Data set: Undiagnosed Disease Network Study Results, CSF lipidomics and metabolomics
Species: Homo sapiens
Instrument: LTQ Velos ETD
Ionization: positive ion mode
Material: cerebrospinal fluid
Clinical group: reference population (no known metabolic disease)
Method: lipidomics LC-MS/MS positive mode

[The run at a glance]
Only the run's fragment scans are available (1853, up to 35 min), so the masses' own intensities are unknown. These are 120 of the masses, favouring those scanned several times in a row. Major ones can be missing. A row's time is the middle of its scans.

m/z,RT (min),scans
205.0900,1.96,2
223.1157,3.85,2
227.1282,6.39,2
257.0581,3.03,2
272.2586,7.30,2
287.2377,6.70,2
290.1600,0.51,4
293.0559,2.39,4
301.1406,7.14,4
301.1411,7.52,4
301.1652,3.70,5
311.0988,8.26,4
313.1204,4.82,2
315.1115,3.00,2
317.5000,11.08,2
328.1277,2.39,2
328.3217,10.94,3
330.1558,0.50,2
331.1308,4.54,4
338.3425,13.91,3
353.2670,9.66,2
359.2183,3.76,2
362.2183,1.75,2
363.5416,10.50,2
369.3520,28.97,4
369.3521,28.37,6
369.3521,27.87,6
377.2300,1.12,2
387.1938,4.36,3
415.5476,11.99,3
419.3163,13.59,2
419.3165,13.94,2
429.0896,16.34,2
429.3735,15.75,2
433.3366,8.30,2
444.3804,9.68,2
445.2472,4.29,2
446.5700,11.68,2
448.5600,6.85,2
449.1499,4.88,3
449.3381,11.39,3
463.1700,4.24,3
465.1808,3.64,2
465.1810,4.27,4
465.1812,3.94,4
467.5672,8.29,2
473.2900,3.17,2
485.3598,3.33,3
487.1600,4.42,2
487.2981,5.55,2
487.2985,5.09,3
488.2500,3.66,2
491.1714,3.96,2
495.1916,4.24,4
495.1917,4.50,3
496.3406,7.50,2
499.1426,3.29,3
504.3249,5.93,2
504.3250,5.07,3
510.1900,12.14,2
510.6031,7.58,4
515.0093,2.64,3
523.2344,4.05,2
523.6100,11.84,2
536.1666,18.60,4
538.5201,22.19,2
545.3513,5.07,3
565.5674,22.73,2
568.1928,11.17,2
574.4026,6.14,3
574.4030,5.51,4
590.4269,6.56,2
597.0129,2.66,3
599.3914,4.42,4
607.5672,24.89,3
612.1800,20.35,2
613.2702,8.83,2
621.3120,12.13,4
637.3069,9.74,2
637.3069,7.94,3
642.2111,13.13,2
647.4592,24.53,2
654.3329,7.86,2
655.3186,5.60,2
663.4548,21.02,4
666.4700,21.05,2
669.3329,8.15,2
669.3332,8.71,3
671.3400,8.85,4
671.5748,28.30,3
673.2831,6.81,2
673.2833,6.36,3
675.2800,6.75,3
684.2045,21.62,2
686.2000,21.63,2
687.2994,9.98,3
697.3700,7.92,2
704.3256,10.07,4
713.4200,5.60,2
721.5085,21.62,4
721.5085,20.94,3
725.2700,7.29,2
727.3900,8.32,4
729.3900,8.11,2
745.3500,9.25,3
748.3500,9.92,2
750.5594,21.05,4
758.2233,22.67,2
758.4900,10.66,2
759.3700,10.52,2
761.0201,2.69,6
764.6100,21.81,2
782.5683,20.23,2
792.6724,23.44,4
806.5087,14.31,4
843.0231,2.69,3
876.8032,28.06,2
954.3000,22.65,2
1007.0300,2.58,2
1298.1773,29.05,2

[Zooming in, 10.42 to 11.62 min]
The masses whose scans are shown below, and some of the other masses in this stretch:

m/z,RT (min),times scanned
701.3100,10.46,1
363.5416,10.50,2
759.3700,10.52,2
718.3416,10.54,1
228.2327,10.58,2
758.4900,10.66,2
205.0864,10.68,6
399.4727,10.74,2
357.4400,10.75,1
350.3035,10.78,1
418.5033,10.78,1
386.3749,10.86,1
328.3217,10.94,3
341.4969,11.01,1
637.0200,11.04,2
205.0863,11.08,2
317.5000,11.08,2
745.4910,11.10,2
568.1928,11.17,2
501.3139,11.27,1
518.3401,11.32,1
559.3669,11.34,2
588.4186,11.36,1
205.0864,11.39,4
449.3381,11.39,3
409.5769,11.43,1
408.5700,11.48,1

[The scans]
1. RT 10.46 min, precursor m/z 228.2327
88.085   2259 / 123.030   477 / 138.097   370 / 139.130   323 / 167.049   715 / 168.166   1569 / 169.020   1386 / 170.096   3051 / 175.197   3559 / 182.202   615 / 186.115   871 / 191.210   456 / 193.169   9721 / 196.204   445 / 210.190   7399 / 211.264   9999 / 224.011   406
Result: Best ion formula, uncertain: C14H30NO+. This scan alone may not settle the call.

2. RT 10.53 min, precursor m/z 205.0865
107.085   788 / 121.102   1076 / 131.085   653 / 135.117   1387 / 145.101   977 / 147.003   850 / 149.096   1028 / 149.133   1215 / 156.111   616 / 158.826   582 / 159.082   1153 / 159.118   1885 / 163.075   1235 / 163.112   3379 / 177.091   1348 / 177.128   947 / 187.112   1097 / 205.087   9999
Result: Best ion formula, uncertain: C12H13O3+. This scan alone may not settle the call.

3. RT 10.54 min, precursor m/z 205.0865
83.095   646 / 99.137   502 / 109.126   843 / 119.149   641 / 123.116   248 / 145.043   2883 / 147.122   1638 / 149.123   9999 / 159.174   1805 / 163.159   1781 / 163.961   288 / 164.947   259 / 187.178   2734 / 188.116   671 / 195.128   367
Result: Best ion formula, uncertain: C12H13O3+. This scan alone may not settle the call. Much of the strong signal is not assigned to this ion.

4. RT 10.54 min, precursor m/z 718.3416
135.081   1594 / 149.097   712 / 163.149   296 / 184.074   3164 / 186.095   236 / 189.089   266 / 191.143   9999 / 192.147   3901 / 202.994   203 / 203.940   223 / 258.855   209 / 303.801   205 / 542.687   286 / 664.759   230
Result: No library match. Tentative formulas, best first: C35H53NNaO13+ 0.20.

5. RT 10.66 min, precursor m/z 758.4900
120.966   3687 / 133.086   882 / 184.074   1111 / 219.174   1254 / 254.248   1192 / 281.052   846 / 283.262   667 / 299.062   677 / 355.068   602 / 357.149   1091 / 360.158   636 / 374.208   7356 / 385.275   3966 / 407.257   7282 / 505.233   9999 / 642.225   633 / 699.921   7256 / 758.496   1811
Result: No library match. Tentative formulas, best first: C36H72NO15+ 0.15.

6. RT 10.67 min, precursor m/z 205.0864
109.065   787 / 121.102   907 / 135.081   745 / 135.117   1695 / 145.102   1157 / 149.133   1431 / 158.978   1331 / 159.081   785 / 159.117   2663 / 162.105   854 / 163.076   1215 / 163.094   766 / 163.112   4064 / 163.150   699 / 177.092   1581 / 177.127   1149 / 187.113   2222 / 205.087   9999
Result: Best ion formula, uncertain: C12H13O3+. This scan alone may not settle the call.

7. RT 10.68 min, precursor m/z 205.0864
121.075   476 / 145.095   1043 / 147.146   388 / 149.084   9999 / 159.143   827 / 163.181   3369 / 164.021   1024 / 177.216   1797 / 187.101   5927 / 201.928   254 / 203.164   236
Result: Best ion formula, uncertain: C12H13O3+. This scan alone may not settle the call. Much of the strong signal is not assigned to this ion.

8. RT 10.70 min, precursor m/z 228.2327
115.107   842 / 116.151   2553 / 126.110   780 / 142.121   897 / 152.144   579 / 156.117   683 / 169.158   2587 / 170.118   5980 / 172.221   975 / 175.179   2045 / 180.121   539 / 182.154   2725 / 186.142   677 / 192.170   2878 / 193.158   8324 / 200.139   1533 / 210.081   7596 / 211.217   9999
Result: Best ion formula, uncertain: C14H30NO+. This scan alone may not settle the call.

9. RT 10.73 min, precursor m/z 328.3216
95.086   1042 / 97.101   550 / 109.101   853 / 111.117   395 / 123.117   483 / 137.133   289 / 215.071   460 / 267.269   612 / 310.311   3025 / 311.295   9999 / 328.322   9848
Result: Likely NAE 18:0, CCCCCCCCCCCCCCCCCC(=O)NCCO or a close isomer (C20H41NO2, [M+H]+). Class: Organonitrogen compounds.
Peak formulas, by exact mass: 95.086 = C7H11+ | 97.101 = C7H13+ | 109.101 = C8H13+ | 123.117 = C9H15+ | 267.269 = C18H35O+ loss of C2H7NO | 310.311 = C20H40NO+ loss of H2O | 311.295 = C20H39O2+ loss of NH3 | 328.322 = precursor

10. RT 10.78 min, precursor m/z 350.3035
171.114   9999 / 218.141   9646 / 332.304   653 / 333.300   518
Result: Best ion formula, uncertain: C20H41NNaO2+. Another ion of the same compound would help confirm this.

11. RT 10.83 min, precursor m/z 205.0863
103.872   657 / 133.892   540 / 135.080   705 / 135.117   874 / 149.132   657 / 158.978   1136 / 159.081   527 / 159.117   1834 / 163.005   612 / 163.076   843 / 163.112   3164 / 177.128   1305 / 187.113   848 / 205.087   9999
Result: Best ion formula, uncertain: C12H13O3+. This scan alone may not settle the call.

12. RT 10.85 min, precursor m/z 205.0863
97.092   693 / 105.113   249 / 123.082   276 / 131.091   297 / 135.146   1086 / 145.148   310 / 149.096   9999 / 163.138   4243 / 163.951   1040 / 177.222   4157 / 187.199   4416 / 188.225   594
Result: Best ion formula, uncertain: C12H13O3+. This scan alone may not settle the call. Much of the strong signal is not assigned to this ion.

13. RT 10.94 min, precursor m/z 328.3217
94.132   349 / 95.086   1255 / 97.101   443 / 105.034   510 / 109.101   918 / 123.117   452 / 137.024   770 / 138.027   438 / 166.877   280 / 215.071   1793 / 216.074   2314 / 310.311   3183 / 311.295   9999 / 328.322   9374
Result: Likely NAE 18:0, CCCCCCCCCCCCCCCCCC(=O)NCCO or a close isomer (C20H41NO2, [M+H]+).
Peak formulas, by exact mass: 95.086 = C7H11+ | 97.101 = C7H13+ | 109.101 = C8H13+ | 123.117 = C9H15+ | 310.311 = C20H40NO+ loss of H2O | 311.295 = C20H39O2+ loss of NH3 | 328.322 = precursor

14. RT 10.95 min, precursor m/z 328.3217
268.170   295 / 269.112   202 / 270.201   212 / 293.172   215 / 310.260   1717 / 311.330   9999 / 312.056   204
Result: Best ion formula, uncertain: C20H42NO2+. Much of the strong signal is not assigned to this ion.

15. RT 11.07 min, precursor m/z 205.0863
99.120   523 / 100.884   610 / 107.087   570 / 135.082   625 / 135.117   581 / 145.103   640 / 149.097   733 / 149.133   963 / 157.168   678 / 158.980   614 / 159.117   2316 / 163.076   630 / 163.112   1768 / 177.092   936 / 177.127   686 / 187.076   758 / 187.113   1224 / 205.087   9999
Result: Best ion formula, uncertain: C12H13O3+. This scan alone may not settle the call.

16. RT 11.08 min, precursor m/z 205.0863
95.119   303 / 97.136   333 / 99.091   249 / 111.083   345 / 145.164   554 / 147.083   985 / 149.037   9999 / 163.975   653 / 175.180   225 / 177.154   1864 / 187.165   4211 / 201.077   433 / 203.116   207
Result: Best ion formula, uncertain: C12H13O3+. This scan alone may not settle the call. Much of the strong signal is not assigned to this ion.

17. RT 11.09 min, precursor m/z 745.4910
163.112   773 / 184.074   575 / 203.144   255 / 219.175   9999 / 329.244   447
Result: Best ion formula, uncertain: C44H65N4O6+. Another ion of the same compound would help confirm this.
Peak formulas, by exact mass: 163.112 = C11H15O+ | 219.175 = C15H23O+ | 329.244 = C17H33N2O4+

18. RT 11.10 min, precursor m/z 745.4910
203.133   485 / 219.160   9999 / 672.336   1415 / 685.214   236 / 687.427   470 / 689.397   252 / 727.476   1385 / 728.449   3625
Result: Likely formula C44H61N3O6 ([M+NH4]+, ion C44H65N4O6+). Another ion of the same compound would help confirm this.
Peak formulas, by exact mass: 727.476 = C44H63N4O5+ loss of H2O

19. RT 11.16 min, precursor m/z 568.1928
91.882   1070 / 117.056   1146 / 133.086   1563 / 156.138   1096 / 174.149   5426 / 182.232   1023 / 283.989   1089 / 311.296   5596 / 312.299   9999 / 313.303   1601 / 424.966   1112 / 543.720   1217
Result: Likely siloxane background ion. This scan alone may not settle the call.

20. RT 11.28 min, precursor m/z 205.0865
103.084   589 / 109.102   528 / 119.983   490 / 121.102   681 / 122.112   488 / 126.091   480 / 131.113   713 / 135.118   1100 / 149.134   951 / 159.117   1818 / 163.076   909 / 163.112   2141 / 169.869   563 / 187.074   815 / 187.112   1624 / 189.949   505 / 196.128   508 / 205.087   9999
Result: Best ion formula, uncertain: C12H13O3+. This scan alone may not settle the call.

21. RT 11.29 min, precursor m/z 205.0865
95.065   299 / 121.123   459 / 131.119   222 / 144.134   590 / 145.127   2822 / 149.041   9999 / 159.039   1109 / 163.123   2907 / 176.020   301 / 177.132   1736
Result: Best ion formula, uncertain: C12H13O3+. This scan alone may not settle the call. Much of the strong signal is not assigned to this ion.

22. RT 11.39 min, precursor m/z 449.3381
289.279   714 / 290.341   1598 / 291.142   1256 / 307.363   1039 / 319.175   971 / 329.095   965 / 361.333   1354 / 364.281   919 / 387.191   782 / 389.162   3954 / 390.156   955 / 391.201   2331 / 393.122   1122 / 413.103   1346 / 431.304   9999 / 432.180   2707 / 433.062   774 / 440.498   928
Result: Best ion formula, uncertain: C26H45N2O4+. This scan alone may not settle the call.

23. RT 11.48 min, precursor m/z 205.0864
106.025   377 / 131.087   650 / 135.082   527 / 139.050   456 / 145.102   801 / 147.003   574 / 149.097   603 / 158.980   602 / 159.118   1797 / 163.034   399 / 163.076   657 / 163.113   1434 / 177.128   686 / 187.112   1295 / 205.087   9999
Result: Best ion formula, uncertain: C12H13O3+. This scan alone may not settle the call.

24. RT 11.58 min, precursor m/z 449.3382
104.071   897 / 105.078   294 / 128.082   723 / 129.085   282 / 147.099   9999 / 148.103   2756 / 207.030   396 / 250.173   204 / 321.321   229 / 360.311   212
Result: Best ion formula, uncertain: C26H45N2O4+. This scan alone may not settle the call. Much of the strong signal is not assigned to this ion.

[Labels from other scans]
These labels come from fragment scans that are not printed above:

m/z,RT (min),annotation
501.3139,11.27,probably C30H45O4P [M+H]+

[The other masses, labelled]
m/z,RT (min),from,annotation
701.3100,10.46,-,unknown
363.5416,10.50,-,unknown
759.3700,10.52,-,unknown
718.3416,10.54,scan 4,unknown
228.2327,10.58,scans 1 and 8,tentatively C14H30NO+
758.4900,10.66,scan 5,unknown
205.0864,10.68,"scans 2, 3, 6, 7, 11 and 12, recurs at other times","tentatively C12H13O3+ (perhaps background, or a peak's tail)"
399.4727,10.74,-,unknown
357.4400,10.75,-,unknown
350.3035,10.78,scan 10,tentatively C20H41NNaO2+
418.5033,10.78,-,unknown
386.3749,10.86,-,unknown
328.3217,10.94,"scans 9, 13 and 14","likely NAE 18:0 or an isomer, C20H41NO2 [M+H]+"
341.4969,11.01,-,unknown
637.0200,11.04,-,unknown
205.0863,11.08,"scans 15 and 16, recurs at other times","tentatively C12H13O3+ (perhaps background, or a peak's tail)"
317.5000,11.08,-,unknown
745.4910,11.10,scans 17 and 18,probably C44H61N3O6 [M+NH4]+
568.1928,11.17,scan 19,probably a siloxane background ion
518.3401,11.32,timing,probably [M+NH4]+ of the molecule that gives 501.3139 (C30H45O4P)
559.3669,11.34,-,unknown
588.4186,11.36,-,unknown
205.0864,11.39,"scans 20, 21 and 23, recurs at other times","tentatively C12H13O3+ (perhaps background, or a peak's tail)"
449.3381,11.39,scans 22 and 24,tentatively C26H45N2O4+
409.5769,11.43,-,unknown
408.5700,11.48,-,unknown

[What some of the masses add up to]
- At 11.27 min, 2 masses probably come from one molecule, C30H45O4P: 501.3139 [M+H]+ and 518.3401 [M+NH4]+.